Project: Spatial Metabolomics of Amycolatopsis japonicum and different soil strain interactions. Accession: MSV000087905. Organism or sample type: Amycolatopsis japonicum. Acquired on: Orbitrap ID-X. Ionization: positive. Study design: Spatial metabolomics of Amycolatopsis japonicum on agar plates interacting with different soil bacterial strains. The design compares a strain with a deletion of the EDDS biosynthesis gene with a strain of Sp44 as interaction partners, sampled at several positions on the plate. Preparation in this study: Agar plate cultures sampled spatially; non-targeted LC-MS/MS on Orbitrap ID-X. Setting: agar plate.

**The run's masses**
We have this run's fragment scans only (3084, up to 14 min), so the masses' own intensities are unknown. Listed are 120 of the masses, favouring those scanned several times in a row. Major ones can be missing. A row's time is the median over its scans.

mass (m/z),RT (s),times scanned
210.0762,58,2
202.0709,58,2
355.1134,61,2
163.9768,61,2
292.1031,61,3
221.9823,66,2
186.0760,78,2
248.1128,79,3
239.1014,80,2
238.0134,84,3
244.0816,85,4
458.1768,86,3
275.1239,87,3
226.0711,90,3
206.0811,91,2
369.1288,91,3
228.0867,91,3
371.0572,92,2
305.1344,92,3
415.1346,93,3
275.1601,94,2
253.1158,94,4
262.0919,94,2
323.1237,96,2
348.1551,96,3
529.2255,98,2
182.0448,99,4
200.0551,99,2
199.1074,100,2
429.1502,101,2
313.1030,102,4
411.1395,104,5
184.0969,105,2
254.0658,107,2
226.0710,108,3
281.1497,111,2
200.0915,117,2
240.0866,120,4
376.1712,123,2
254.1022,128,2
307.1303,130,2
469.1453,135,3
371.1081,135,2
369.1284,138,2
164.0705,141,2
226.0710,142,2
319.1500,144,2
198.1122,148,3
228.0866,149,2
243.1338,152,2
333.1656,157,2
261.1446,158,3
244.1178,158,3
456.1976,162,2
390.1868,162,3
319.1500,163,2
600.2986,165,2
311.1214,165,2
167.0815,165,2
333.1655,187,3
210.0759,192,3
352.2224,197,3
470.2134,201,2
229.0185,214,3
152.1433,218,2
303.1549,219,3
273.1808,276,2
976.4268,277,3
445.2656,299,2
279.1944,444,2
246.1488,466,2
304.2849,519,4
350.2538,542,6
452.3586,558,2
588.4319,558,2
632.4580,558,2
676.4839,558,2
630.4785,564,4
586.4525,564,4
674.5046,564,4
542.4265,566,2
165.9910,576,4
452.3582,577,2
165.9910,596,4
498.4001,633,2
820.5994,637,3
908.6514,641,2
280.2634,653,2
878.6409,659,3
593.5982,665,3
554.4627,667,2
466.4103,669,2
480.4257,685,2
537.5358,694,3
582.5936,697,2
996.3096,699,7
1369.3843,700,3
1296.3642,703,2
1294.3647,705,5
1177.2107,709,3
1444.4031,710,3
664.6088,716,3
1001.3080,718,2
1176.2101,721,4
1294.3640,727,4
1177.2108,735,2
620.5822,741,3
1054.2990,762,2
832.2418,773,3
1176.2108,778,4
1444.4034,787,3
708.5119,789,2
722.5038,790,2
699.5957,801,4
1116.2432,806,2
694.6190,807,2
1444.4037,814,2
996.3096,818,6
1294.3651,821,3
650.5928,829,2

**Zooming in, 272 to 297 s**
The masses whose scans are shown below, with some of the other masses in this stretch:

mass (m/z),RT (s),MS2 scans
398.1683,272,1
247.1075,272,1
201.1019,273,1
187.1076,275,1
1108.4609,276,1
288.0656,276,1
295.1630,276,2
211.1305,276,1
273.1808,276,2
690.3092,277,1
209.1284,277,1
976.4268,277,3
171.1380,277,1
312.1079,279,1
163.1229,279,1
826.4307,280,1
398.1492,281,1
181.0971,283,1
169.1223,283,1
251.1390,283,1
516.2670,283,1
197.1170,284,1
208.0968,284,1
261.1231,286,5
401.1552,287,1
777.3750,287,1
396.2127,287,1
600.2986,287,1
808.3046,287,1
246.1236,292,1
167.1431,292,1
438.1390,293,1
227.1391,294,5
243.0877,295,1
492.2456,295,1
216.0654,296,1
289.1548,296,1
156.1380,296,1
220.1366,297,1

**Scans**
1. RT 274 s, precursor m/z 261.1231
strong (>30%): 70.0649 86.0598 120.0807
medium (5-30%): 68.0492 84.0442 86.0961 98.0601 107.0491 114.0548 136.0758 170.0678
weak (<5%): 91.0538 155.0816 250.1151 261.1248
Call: Ion formula C14H17N2O3+; adduct and structure open. (p = 1.00). Likely class: Carboxylic acids and derivatives.
Peaks: 261.1248 C14H17N2O3+ (precursor); 136.0758 C8H10NO+; 120.0807 C8H10N+; 114.0548 C5H8NO2+; 107.0491 C7H7O+; 98.0601 C5H8NO+; 86.0961 C5H12N+; 86.0598 C4H8NO+; 84.0442 C4H6NO+; 70.0649 C4H8N+; 68.0492 C4H6N+

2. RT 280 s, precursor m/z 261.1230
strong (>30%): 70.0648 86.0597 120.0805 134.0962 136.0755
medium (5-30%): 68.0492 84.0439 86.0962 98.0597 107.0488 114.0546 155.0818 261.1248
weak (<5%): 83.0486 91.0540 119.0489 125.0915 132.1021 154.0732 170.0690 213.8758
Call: C14H17N2O3+; most likely C14H16N2O3 as [M+H]+. No structure assigned. (p = 0.93). Likely class: Carboxylic acids and derivatives.
Peaks: 261.1248 C14H17N2O3+ (precursor); 155.0818 C7H11N2O2+; 136.0755 C8H10NO+; 134.0962 C9H12N+; 120.0805 C8H10N+; 114.0546 C5H8NO2+; 107.0488 C7H7O+; 98.0597 C5H8NO+; 86.0962 C5H12N+; 86.0597 C4H8NO+; 84.0439 C4H6NO+; 70.0648 C4H8N+; 68.0492 C4H6N+

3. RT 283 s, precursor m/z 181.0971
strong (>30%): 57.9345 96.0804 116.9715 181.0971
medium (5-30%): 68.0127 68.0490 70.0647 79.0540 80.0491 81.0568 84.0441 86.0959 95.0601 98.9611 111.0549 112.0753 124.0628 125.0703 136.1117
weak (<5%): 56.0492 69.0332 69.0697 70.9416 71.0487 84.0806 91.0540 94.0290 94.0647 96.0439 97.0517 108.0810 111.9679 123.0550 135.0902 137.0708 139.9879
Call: Ion formula C9H13N2O2+; adduct and structure open. (p = 0.99).
Peaks: 181.0971 C9H13N2O2+ (precursor); 125.0703 C6H9N2O+ (loss of C3H4O); 124.0628 C6H8N2O+•; 112.0753 C6H10NO+ (loss of C3H3NO); 111.0549 C5H7N2O+ (loss of C4H6O); 96.0804 C6H10N+ (loss of C3H3NO2); 95.0601 C5H7N2+ (loss of C4H6O2); 94.0647 C6H8N+ (loss of C3H5NO2); 84.0806 C5H10N+ (loss of C4H3NO2); 84.0441 C4H6NO+ (loss of C5H7NO); 80.0491 C5H6N+; 79.0540 C6H7+; 70.0647 C4H8N+; 68.0490 C4H6N+; 68.0127 C3H2NO+

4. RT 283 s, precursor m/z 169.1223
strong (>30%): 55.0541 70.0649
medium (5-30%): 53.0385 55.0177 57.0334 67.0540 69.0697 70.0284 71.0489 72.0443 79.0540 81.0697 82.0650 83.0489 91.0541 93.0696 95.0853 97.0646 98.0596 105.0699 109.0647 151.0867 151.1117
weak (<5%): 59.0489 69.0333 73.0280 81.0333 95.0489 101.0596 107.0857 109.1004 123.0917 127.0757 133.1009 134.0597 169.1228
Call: Neutral losses: H2O to 151.1117. By mass alone: 151.1117 C10H15O+, 109.0647 C7H9O+, 98.0596 C5H8NO+, 97.0646 C6H9O+, 95.0853 C7H11+, 93.0696 C7H9+, 83.0489 C5H7O+, 81.0697 C6H9+, 79.0540 C6H7+, 71.0489 C4H7O+, 69.0697 C5H9+, 67.0540 C5H7+, 57.0334 C3H5O+, 55.0541 C4H7+, 55.0177 C3H3O+, 53.0385 C4H5+. Formula: undetermined. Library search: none.

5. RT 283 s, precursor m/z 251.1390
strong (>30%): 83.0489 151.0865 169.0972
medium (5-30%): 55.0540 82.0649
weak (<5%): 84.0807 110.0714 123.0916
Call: C13H19N2O3+; most likely C13H18N2O3 as [M+H]+. No structure assigned. (p = 0.91). Likely class: Pyrrolizines.
Peaks: 169.0972 C8H13N2O2+ (loss of C5H6O); 151.0865 C8H11N2O+; 83.0489 C5H7O+; 82.0649 C5H8N+; 55.0540 C4H7+
Structure candidates for C13H18N2O3 [M+H]+, most likely first: 22% Bohemamine D, CC(C)=CC(=O)NC1=CC(=O)C2(O)CCC(C)N12; 18% CC=C(C)C(=O)NC1=CC(=O)C2(O)CCC(C)N12 (in silico); 60% none of these

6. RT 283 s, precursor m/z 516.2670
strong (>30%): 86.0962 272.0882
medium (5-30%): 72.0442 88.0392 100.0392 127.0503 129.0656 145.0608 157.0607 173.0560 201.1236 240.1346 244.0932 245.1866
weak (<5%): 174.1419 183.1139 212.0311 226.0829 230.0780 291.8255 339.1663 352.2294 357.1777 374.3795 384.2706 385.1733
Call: By mass alone: 173.0560 C6H9N2O4+, 157.0607 C6H9N2O3+, 145.0608 C5H9N2O3+, 129.0656 C5H9N2O2+, 127.0503 C5H7N2O2+, 100.0392 C4H6NO2+, 88.0392 C3H6NO2+, 86.0962 C5H12N+, 72.0442 C3H6NO+. Often a marker: 86.0962 (leucine or isoleucine immonium); isomers are possible. Formula: undetermined. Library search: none.

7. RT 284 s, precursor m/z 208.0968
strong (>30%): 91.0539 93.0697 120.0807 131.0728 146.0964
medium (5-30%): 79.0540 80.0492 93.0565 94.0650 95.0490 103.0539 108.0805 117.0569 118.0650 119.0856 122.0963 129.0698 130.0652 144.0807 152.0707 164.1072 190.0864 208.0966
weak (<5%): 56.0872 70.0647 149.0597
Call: Likely Toloxatone, Cc1cccc(N2CC(CO)OC2=O)c1 or a close isomer (C11H13NO3, [M+H]+). (p = 0.80).
Peaks: 208.0966 C11H14NO3+ (precursor); 190.0864 C11H12NO2+ (loss of H2O); 164.1072 C10H14NO+ (loss of CO2); 152.0707 C8H10NO2+ (loss of C3H4O); 149.0597 C9H9O2+ (loss of C2H5NO); 146.0964 C10H12N+ (loss of CH2O3); 144.0807 C10H10N+ (loss of CH2O2 + H2O); 131.0728 C9H9N+•; 130.0652 C9H8N+ (loss of C2H6O3); 129.0698 C10H9+ (loss of CH5NO3); 122.0963 C8H12N+ (loss of C3H2O3); 120.0807 C8H10N+ (loss of C3H4O3); 119.0856 C9H11+ (loss of C2H3NO3); 118.0650 C8H8N+ (loss of C3H6O3); 108.0805 C7H10N+; 103.0539 C8H7+; 95.0490 C6H7O+; 94.0650 C6H8N+; 93.0697 C7H9+; 91.0539 C7H7+; 80.0492 C5H6N+; 79.0540 C6H7+; 70.0647 C4H8N+
Structure candidates for C11H13NO3 [M+H]+, most likely first: 44% Toloxatone, Cc1cccc(N2CC(CO)OC2=O)c1; 23% Streptazolin, CC=C1C2=CCCN3C(=O)OC(C1O)C23; 33% none of these

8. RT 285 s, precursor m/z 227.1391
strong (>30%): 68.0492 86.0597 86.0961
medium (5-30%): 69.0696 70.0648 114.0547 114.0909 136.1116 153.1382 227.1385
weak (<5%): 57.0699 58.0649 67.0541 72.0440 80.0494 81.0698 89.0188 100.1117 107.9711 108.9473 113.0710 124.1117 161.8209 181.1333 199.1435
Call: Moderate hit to cyclo(L-Leu-L-4-Hyp), CC(C)CC1NC(=O)C2CC(O)CN2C1=O; C11H18N2O3 as [M+H]+. The formula is firmer than the structure. Class: Organic acids and derivatives / Carboxylic acids and derivatives.
Peaks: 227.1385 C11H19N2O3+ (precursor); 199.1435 C10H19N2O2+ (loss of CO); 181.1333 C10H17N2O+ (loss of CH2O2); 153.1382 C9H17N2+ (loss of C2H2O3); 136.1116 C9H14N+ (loss of C2H5NO3); 124.1117 C8H14N+; 114.0909 C6H12NO+; 114.0547 C5H8NO2+; 86.0961 C5H12N+; 86.0597 C4H8NO+; 81.0698 C6H9+; 80.0494 C5H6N+; 72.0440 C3H6NO+; 70.0648 C4H8N+; 69.0696 C5H9+; 68.0492 C4H6N+; 67.0541 C5H7+; 58.0649 C3H8N+

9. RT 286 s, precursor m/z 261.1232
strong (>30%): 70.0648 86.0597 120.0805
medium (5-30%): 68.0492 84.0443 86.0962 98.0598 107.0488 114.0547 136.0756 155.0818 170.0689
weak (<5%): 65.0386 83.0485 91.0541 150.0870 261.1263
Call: Ion formula C14H17N2O3+; adduct and structure open. (p = 1.00). Likely class: Carboxylic acids and derivatives.
Peaks: 155.0818 C7H11N2O2+; 136.0756 C8H10NO+; 120.0805 C8H10N+; 114.0547 C5H8NO2+; 107.0488 C7H7O+; 98.0598 C5H8NO+; 86.0962 C5H12N+; 86.0597 C4H8NO+; 84.0443 C4H6NO+; 70.0648 C4H8N+; 68.0492 C4H6N+

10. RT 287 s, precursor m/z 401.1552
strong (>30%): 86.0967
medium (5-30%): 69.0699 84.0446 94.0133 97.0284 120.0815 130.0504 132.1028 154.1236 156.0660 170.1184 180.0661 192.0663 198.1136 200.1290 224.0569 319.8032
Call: By mass alone: 97.0284 C5H5O2+, 86.0967 C5H12N+, 84.0446 C4H6NO+, 69.0699 C5H9+. Often a marker: 86.0967 (leucine or isoleucine immonium), 84.0446 (glutamate or glutamine fragment); isomers are possible. Formula: undetermined. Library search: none.

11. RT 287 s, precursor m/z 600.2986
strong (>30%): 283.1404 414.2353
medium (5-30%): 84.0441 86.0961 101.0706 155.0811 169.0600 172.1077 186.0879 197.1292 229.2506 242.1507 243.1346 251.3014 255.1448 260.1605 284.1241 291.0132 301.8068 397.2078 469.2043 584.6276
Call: By mass alone: 172.1077 C7H14N3O2+, 169.0600 C7H9N2O3+, 155.0811 C7H11N2O2+, 101.0706 C4H9N2O+, 86.0961 C5H12N+, 84.0441 C4H6NO+. Formula: undetermined. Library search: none.

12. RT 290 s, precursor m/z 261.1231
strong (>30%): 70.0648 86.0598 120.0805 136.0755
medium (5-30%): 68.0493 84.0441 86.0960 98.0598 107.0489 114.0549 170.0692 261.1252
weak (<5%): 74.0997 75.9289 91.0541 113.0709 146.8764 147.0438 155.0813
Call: Ion formula C14H17N2O3+; adduct and structure open. (p = 1.00). Likely class: Carboxylic acids and derivatives.
Peaks: 261.1252 C14H17N2O3+ (precursor); 155.0813 C7H11N2O2+; 136.0755 C8H10NO+; 120.0805 C8H10N+; 114.0549 C5H8NO2+; 113.0709 C5H9N2O+; 107.0489 C7H7O+; 98.0598 C5H8NO+; 86.0960 C5H12N+; 86.0598 C4H8NO+; 84.0441 C4H6NO+; 70.0648 C4H8N+; 68.0493 C4H6N+

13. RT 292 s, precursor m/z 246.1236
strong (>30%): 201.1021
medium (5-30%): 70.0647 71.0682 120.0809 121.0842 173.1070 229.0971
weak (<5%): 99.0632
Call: C13H16N3O2+; most likely C13H15N3O2 as [M+H]+. No structure assigned. (p = 0.86).
Peaks: 229.0971 C13H13N2O2+ (loss of NH3); 201.1021 C12H13N2O+ (loss of CH3NO); 173.1070 C11H13N2+ (loss of C2H3NO2); 120.0809 C8H10N+; 70.0647 C4H8N+

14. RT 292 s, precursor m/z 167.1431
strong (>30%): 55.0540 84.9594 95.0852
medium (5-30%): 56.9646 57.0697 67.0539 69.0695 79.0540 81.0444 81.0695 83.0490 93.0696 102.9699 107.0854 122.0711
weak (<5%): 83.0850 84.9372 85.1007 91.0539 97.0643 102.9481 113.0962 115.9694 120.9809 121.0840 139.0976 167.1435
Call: Ion formula C11H19O+; adduct and structure open. (p = 0.99).
Peaks: 167.1435 C11H19O+ (precursor); 107.0854 C8H11+ (loss of C3H8O); 95.0852 C7H11+ (loss of C4H8O); 93.0696 C7H9+ (loss of C4H10O); 81.0695 C6H9+ (loss of C5H10O); 79.0540 C6H7+ (loss of C5H12O); 69.0695 C5H9+ (loss of C6H10O); 67.0539 C5H7+; 57.0697 C4H9+; 55.0540 C4H7+
Structure candidates for C11H18O [M+H]+, most likely first: 30% undec-1-yn-5-one, C#CCCC(=O)CCCCCC; 70% none of these

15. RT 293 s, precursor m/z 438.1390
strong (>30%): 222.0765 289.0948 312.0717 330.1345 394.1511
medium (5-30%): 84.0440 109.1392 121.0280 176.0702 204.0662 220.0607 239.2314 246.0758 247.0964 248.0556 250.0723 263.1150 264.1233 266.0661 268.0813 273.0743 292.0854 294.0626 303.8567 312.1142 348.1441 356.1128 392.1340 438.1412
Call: Best ion formula, uncertain: C20H24NO10+. (p = 0.82).
Peaks: 438.1412 C20H24NO10+ (precursor); 392.1340 C19H22NO8+ (loss of CH2O2); 356.1128 C19H18NO6+; 348.1441 C18H22NO6+ (loss of C2H2O4); 312.0717 C13H14NO8+; 289.0948 C15H15NO5+•; 268.0813 C12H14NO6+; 266.0661 C12H12NO6+; 264.1233 C14H18NO4+; 263.1150 C14H17NO4+•; 248.0556 C12H10NO5+; 247.0964 C14H15O4+; 246.0758 C13H12NO4+; 222.0765 C11H12NO4+; 220.0607 C11H10NO4+; 204.0662 C11H10NO3+; 176.0702 C10H10NO2+; 121.0280 C7H5O2+; 84.0440 C4H6NO+

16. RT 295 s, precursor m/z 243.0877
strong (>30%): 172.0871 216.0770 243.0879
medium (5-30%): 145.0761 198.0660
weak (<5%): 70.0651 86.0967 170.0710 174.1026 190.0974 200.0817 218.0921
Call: [M+H]+ of lumichrome (C12H10N4O2); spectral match. Cc1cc2nc3nc(O)nc(O)c3nc2cc1C. Compound class: Organoheterocyclic compounds > Pteridines and derivatives.
Peaks: 243.0879 C12H11N4O2+ (precursor); 216.0770 C11H10N3O2+ (loss of HCN); 200.0817 C11H10N3O+ (loss of HNCO); 198.0660 C11H8N3O+ (loss of CH3NO); 172.0871 C10H10N3+ (loss of C2HNO2); 170.0710 C10H8N3+ (loss of C2H3NO2); 145.0761 C9H9N2+ (loss of C3H2N2O2)

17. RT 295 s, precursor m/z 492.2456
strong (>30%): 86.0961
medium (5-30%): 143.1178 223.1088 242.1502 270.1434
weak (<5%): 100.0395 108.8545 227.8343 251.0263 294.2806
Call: By mass alone: 143.1178 C7H15N2O+, 86.0961 C5H12N+. Often a marker: 86.0961 (leucine or isoleucine immonium); isomers are possible. Formula: undetermined. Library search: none.

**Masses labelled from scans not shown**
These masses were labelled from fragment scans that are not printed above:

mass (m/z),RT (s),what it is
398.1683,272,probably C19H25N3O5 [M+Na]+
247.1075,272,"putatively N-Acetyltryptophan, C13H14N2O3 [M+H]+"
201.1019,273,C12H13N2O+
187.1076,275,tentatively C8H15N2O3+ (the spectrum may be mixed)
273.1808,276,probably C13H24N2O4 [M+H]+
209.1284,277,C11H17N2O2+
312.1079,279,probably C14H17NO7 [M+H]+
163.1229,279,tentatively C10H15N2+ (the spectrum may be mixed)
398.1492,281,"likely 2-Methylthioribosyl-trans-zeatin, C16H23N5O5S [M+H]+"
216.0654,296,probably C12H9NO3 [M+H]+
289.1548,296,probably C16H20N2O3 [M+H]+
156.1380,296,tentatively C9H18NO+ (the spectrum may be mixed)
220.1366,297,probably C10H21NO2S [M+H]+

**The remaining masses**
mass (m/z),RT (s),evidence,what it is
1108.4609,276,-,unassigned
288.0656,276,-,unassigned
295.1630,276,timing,probably [M+Na]+ of the molecule that gives 273.1808 (C13H24N2O4)
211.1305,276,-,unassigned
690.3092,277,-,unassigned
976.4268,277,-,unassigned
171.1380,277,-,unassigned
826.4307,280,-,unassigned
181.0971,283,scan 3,C9H13N2O2+
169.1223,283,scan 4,unassigned
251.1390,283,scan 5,probably C13H18N2O3 [M+H]+
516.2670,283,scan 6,unassigned
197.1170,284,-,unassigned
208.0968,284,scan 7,"likely Toloxatone or an isomer, C11H13NO3 [M+H]+"
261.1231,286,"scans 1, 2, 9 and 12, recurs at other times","probably C14H16N2O3 [M+H]+ (perhaps background, or a peak's tail)"
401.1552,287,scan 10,unassigned
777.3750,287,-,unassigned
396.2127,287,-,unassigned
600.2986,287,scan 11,unassigned
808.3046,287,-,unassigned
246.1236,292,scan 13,probably C13H15N3O2 [M+H]+
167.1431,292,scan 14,C11H19O+
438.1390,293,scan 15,tentatively C20H24NO10+
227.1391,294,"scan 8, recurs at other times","tentatively cyclo(L-Leu-L-4-Hyp) or an isomer, C11H18N2O3 [M+H]+ (perhaps background, or a peak's tail)"
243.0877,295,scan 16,"putatively lumichrome, C12H10N4O2 [M+H]+"
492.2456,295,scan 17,unassigned

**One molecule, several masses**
- At 276 s, 2 masses probably come from one molecule, C13H24N2O4: 273.1808 [M+H]+ and 295.1630 [M+Na]+.